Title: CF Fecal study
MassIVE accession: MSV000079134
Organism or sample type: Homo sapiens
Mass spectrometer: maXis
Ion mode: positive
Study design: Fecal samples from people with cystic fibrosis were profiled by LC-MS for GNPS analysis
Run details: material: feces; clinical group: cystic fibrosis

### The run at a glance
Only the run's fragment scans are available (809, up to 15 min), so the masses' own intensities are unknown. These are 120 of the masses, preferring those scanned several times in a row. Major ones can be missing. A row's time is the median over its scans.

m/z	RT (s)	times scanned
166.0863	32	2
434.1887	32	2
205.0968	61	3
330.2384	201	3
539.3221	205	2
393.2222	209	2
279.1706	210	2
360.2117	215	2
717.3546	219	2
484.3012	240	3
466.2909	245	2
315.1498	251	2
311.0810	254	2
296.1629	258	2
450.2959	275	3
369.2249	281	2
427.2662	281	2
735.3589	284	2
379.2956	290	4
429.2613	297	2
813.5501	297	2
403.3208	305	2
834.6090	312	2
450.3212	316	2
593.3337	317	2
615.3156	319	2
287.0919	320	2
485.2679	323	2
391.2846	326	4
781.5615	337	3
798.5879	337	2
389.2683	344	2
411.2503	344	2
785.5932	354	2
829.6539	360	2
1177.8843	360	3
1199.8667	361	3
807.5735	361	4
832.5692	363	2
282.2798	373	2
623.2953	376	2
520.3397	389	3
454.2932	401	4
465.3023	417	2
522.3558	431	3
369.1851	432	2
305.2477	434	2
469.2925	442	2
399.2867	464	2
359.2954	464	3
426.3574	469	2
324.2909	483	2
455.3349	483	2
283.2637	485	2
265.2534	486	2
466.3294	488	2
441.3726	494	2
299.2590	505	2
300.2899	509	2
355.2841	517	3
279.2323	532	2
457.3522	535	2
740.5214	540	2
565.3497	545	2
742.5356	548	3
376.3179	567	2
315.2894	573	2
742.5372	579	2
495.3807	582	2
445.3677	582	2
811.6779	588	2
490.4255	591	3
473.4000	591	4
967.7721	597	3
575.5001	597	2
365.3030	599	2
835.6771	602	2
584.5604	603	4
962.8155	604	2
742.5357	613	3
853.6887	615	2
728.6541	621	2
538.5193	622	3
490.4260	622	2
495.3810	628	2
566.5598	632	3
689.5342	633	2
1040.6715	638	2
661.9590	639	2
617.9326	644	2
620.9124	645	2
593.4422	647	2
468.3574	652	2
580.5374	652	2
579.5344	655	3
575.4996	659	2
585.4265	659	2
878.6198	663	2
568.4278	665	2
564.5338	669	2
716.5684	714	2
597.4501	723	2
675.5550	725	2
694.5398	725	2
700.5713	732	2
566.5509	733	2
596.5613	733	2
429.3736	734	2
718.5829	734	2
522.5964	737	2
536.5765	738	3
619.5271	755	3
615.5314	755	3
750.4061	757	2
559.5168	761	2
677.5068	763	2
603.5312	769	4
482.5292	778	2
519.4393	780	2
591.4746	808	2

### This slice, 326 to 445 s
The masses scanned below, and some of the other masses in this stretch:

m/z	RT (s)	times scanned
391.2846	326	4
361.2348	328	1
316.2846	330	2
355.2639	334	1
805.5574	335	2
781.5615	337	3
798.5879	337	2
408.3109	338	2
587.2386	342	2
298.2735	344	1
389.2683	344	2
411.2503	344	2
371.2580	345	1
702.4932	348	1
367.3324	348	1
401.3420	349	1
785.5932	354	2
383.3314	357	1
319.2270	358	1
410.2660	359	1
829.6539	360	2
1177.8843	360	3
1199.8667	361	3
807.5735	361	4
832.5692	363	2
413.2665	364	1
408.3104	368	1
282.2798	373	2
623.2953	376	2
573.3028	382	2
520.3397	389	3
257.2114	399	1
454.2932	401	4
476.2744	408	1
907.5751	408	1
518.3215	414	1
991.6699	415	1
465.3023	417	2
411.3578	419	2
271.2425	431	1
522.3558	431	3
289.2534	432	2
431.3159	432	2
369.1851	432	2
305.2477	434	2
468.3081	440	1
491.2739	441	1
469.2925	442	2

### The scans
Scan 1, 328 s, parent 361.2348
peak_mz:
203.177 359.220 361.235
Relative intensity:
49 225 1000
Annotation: Ion formula probably C20H34NaO4+. Another ion of the same compound would help confirm this.

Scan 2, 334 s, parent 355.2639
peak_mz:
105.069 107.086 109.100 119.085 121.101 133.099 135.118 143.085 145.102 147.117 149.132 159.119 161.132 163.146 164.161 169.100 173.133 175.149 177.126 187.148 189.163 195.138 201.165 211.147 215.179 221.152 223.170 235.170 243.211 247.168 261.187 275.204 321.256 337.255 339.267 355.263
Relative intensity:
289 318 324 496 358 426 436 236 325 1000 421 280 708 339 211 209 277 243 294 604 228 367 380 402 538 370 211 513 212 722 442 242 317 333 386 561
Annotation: Composition C24H35O2+; not identified further. Estimated probability 1.00. Class: Steroids and steroid derivatives. May be an in-source fragment.
Peak assignments: 105.069 C8H9+ | 107.086 C8H11+ | 109.100 C8H13+ | 119.085 C9H11+ | 121.101 C9H13+ | 143.085 C11H11+ | 145.102 C11H13+ | 147.117 C11H15+ | 149.132 C11H17+ | 161.132 C12H17+ | 169.100 C13H13+ | 175.149 C13H19+ | 177.126 C12H17O+ | 187.148 C14H19+ | 189.163 C14H21+ | 195.138 C12H19O2+ | 211.147 C16H19+ | 215.179 C16H23+ | 235.170 C15H23O2+ | 243.211 C18H27+ | 247.168 C16H23O2+ | 355.263 C24H35O2+ (precursor)

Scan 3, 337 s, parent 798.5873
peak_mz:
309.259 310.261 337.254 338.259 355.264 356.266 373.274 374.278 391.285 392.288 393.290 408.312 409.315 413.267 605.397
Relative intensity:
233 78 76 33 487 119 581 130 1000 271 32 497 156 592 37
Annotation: Composition C48H80NO8+; not identified further. Another ion of the same compound would help confirm this. Estimated probability 0.94.
Peak assignments: 355.264 C24H35O2+ | 373.274 C24H37O3+ | 391.285 C24H39O4+ | 408.312 C24H42NO4+ | 413.267 C26H37O4+

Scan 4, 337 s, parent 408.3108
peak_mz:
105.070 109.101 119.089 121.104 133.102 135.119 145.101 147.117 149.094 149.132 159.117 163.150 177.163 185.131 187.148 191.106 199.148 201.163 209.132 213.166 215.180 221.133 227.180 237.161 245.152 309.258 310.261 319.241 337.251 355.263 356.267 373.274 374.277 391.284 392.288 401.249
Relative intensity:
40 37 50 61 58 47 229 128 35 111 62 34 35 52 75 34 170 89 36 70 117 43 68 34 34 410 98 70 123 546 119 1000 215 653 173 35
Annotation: Formula C24H38O4, ion [M+NH4]+. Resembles 12-Ketolithocholic acid (CC(CCC(=O)O)C1CCC2C3CCC4CC(O)CCC4(C)C3CC(=O)C12C) but not peak for peak; possibly an isomer.
Peak assignments: 105.070 C8H9+ | 109.101 C8H13+ | 133.102 C10H13+ | 145.101 C11H13+ | 147.117 C11H15+ | 149.132 C11H17+ | 159.117 C12H15+ | 187.148 C14H19+ | 199.148 C15H19+ | 201.163 C15H21+ | 215.180 C16H23+ | 309.258 C23H33+ | 355.263 C24H35O2+ (2 H2O + NH3 lost) | 373.274 C24H37O3+ (H2O + NH3 lost) | 391.284 C24H39O4+ (NH3 lost)

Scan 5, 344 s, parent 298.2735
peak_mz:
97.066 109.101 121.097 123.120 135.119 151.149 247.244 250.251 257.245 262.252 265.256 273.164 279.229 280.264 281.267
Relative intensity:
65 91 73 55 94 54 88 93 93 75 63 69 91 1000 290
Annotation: Ion formula probably C18H36NO2+. Another ion of the same compound would help confirm this. Estimated probability 0.70.
Peak assignments: 109.101 C8H13+ | 151.149 C11H19+ | 262.252 C18H32N+ (2 H2O lost) | 280.264 C18H34NO+ (H2O lost)

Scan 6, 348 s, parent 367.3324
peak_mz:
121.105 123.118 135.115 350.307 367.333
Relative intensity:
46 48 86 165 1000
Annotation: Composition C22H43N2O2+; not identified further.

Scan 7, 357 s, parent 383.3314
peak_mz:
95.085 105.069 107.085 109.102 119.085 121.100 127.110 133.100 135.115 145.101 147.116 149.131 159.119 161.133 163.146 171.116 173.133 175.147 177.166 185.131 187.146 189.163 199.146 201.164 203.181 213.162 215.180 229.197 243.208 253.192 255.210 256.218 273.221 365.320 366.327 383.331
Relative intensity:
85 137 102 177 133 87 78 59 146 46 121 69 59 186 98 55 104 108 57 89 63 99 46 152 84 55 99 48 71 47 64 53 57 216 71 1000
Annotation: Composition C27H43O+; not identified further. Estimated probability 1.00.
Peak assignments: 95.085 C7H11+ | 105.069 C8H9+ | 107.085 C8H11+ | 119.085 C9H11+ | 121.100 C9H13+ | 145.101 C11H13+ | 147.116 C11H15+ | 161.133 C12H17+ | 171.116 C13H15+ | 173.133 C13H17+ | 175.147 C13H19+ | 189.163 C14H21+ | 201.164 C15H21+ | 215.180 C16H23+ | 255.210 C19H27+ | 256.218 C19H28+• | 273.221 C19H29O+ | 365.320 C27H41+ (H2O lost) | 366.327 C27H42+• | 383.331 C27H43O+ (precursor)

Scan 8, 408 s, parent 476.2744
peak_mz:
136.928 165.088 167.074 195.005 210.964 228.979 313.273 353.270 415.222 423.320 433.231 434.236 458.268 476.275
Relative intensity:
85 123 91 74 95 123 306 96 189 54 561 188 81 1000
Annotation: C21H44NO7P, [M+Na]+: LPE 16:0 or an isomer (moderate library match).
Peak assignments: 313.273 C19H37O3+ | 415.222 C19H37NaO6P+ (C2H7NO lost) | 433.231 C19H39NaO7P+ (C2H5N lost) | 476.275 C21H44NNaO7P+ (precursor)

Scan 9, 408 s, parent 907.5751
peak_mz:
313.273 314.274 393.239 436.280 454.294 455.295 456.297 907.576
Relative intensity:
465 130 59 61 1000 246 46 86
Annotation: Appears at about the same time as scan 8, and the two masses fit one molecule, C21H44NO7P, as [M+Na]+ there and [2M+H]+ here. So this ion is probably C42H89N2O14P2+.
Peak assignments: 313.273 C19H37O3+ | 436.280 C21H43NO6P+ | 907.576 C42H89N2O14P2+ (precursor)

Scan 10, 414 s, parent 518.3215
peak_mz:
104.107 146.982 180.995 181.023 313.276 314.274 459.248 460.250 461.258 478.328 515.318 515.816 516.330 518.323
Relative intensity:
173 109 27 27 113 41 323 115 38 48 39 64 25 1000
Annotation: Lipid LPC 16:0 (C24H50NO7P, [M+Na]+); chains and positions are not fixed. Estimated probability 0.94.
Peak assignments: 104.107 C5H14NO+ | 146.982 C2H5NaO4P+ | 181.023 C3H11NaO5P+ | 313.276 C22H35N+• | 459.248 C21H41NaO7P+ (C3H9N lost) | 518.323 C24H50NNaO7P+ (precursor)

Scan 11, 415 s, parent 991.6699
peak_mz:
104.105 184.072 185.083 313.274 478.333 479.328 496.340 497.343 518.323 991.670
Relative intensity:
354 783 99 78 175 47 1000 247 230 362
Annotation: Elutes with scan 10, and together they fit one molecule, C24H50NO7P, as [M+Na]+ there and [2M+H]+ here. That would make the ion C48H101N2O14P2+.
Peak assignments: 184.072 C5H15NO4P+ | 313.274 C19H37O3+ | 478.333 C31H44NO3+ | 518.323 C26H49NO7P+ | 991.670 C48H101N2O14P2+ (precursor)

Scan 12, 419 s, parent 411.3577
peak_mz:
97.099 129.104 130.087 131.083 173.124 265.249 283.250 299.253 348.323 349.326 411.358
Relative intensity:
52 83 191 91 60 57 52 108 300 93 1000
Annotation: Ion formula probably C24H47N2O3+.

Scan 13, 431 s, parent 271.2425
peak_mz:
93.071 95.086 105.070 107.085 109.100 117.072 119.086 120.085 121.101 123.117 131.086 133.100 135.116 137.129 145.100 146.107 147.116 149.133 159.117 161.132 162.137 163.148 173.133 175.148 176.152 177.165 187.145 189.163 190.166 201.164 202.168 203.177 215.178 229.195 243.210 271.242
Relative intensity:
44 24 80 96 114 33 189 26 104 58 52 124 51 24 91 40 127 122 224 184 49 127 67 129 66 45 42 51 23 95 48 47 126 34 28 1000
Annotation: Composition C20H31+; not identified further. Estimated probability 1.00.
Peak assignments: 93.071 C7H9+ | 95.086 C7H11+ | 105.070 C8H9+ | 107.085 C8H11+ | 109.100 C8H13+ | 119.086 C9H11+ | 121.101 C9H13+ | 123.117 C9H15+ | 131.086 C10H11+ | 133.100 C10H13+ | 135.116 C10H15+ | 145.100 C11H13+ | 147.116 C11H15+ | 149.133 C11H17+ | 159.117 C12H15+ | 161.132 C12H17+ | 163.148 C12H19+ | 173.133 C13H17+ (C7H14 lost) | 175.148 C13H19+ (C7H12 lost) | 189.163 C14H21+ (C6H10 lost) | 201.164 C15H21+ (C5H10 lost) | 229.195 C17H25+ (C3H6 lost) | 243.210 C18H27+ (C2H4 lost) | 271.242 C20H31+ (precursor)

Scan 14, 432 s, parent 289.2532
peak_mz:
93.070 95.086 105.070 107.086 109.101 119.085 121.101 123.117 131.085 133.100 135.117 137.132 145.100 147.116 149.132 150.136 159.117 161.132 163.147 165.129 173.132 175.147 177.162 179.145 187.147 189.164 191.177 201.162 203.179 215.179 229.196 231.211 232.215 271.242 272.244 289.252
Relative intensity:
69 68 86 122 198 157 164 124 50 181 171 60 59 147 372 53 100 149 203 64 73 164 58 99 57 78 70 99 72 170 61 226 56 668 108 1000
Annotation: Composition C20H33O+; not identified further. Estimated probability 1.00.
Peak assignments: 93.070 C7H9+ | 95.086 C7H11+ | 105.070 C8H9+ | 107.086 C8H11+ | 109.101 C8H13+ | 119.085 C9H11+ | 121.101 C9H13+ | 123.117 C9H15+ | 131.085 C10H11+ | 133.100 C10H13+ | 135.117 C10H15+ | 137.132 C10H17+ | 145.100 C11H13+ | 147.116 C11H15+ | 149.132 C11H17+ | 159.117 C12H15+ | 161.132 C12H17+ | 163.147 C12H19+ | 173.132 C13H17+ | 175.147 C13H19+ | 187.147 C14H19+ | 189.164 C14H21+ | 203.179 C15H23+ (C5H10O lost) | 215.179 C16H23+ (C4H10O lost) | 229.196 C17H25+ (C3H8O lost) | 231.211 C17H27+ (C3H6O lost) | 271.242 C20H31+ (H2O lost) | 289.252 C20H33O+ (precursor)

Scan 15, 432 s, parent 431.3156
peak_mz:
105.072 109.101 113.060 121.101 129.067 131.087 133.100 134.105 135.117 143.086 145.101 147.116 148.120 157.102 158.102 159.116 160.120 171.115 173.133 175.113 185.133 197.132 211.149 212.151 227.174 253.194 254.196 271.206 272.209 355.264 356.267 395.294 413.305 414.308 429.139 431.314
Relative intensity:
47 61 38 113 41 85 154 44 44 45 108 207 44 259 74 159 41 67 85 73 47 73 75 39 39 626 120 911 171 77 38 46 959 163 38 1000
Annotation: Composition C27H43O4+; not identified further. Estimated probability 1.00. Class: Steroids and steroid derivatives.
Peak assignments: 109.101 C8H13+ | 121.101 C9H13+ | 133.100 C10H13+ | 135.117 C10H15+ | 143.086 C11H11+ | 145.101 C11H13+ | 147.116 C11H15+ | 157.102 C12H13+ | 159.116 C12H15+ | 173.133 C13H17+ | 175.113 C12H15O+ | 185.133 C14H17+ | 197.132 C15H17+ | 211.149 C16H19+ | 253.194 C19H25+ | 271.206 C19H27O+ | 355.264 C24H35O2+ (C3H8O2 lost) | 395.294 C27H39O2+ (2 H2O lost) | 413.305 C27H41O3+ (H2O lost) | 431.314 C27H43O4+ (precursor)

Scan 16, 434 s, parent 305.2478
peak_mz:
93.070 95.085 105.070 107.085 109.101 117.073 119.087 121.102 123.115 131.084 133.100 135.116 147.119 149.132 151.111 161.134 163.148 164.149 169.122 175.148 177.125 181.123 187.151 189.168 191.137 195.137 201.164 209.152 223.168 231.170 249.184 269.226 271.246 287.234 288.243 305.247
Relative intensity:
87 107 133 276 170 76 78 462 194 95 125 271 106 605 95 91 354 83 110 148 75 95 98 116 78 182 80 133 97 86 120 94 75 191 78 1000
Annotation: Composition C20H33O2+; not identified further. Estimated probability 1.00.
Peak assignments: 93.070 C7H9+ | 95.085 C7H11+ | 105.070 C8H9+ | 107.085 C8H11+ | 109.101 C8H13+ | 121.102 C9H13+ | 135.116 C10H15+ | 149.132 C11H17+ | 151.111 C10H15O+ | 163.148 C12H19+ | 169.122 C10H17O2+ | 175.148 C13H19+ | 181.123 C11H17O2+ | 195.137 C12H19O2+ | 201.164 C15H21+ | 223.168 C14H23O2+ (C6H10 lost) | 249.184 C16H25O2+ (C4H8 lost) | 269.226 C20H29+ (2 H2O lost) | 305.247 C20H33O2+ (precursor)

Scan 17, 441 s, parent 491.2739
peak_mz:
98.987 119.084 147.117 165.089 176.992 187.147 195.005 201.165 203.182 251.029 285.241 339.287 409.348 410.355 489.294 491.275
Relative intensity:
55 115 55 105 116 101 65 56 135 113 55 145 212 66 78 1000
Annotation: Composition C22H45NaO8P+; not identified further. Another ion of the same compound would help confirm this.

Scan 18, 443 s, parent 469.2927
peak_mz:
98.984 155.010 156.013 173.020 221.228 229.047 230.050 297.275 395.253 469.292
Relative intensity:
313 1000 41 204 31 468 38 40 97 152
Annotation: Lipid LPG O-16:1 (C22H45O8P, [M+H]+); chains and positions are not fixed. Estimated probability 0.94.
Peak assignments: 98.984 H4O4P+ | 155.010 C3H8O5P+ | 229.047 C6H14O7P+ | 469.292 C22H46O8P+ (precursor)

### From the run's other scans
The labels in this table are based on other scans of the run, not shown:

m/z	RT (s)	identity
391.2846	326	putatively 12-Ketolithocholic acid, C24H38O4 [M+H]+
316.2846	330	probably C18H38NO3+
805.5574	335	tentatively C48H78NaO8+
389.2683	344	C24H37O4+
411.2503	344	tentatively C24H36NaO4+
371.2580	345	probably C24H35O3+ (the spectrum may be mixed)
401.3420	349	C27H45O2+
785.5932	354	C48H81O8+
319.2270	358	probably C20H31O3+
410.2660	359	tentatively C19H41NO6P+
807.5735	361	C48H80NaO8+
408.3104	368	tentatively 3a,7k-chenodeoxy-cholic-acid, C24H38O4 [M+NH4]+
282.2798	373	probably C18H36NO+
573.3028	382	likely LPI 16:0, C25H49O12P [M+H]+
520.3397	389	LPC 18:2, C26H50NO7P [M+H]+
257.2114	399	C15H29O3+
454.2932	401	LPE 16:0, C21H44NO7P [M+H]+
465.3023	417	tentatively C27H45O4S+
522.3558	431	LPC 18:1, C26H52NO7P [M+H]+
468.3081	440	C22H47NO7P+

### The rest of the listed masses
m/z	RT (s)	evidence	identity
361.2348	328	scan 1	tentatively C20H34NaO4+
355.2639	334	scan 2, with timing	probably [M+H-2H2O]+ of the molecule that gives 408.3109 (tentatively 12-Ketolithocholic acid or an isomer)
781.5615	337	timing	probably [2M+H]+ of the molecule that gives 408.3109 (tentatively 12-Ketolithocholic acid or an isomer)
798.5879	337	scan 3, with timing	probably [2M+NH4]+ of the molecule that gives 408.3109 (tentatively 12-Ketolithocholic acid or an isomer)
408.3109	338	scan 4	tentatively 12-Ketolithocholic acid or an isomer, C24H38O4 [M+NH4]+
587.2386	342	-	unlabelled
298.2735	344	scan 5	tentatively C18H36NO2+
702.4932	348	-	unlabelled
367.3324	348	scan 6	probably C22H43N2O2+
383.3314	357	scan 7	C27H43O+
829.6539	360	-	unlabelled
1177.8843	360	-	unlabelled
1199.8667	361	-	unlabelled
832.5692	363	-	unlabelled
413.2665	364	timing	probably [M+Na]+ of the molecule that gives 408.3104 (tentatively 3a,7k-chenodeoxy-cholic-acid)
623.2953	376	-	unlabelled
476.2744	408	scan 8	tentatively LPE 16:0 or an isomer, C21H44NO7P [M+Na]+
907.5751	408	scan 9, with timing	probably [2M+H]+ of the molecule that gives 476.2744 (tentatively LPE 16:0 or an isomer)
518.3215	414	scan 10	LPC 16:0, C24H50NO7P [M+Na]+
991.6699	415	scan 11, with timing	probably [2M+H]+ of the molecule that gives 518.3215 (LPC 16:0)
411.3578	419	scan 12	tentatively C24H47N2O3+
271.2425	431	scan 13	C20H31+
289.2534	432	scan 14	C20H33O+
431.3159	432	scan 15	C27H43O4+
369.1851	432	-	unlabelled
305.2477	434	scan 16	C20H33O2+
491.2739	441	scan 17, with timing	probably [M+Na]+ of the molecule that gives 469.2925 (LPG O-16:1)
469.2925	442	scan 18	LPG O-16:1, C22H45O8P [M+H]+

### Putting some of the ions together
- At 338 s, 4 masses probably come from one molecule, tentatively 12-Ketolithocholic acid or an isomer (C24H38O4): 408.3109 [M+NH4]+, 355.2639 [M+H-2H2O]+, 781.5615 [2M+H]+ and 798.5879 [2M+NH4]+.
- At 368 s, 2 masses probably come from one molecule, tentatively 3a,7k-chenodeoxy-cholic-acid (C24H38O4): 408.3104 [M+NH4]+ and 413.2665 [M+Na]+.
- At 408 s, 2 masses probably come from one molecule, tentatively LPE 16:0 or an isomer (C21H44NO7P): 476.2744 [M+Na]+ and 907.5751 [2M+H]+.
- At 414 s, 2 masses probably come from one molecule, LPC 16:0 (C24H50NO7P): 518.3215 [M+Na]+ and 991.6699 [2M+H]+.
- At 442 s, 2 masses probably come from one molecule, LPG O-16:1 (C22H45O8P): 469.2925 [M+H]+ and 491.2739 [M+Na]+.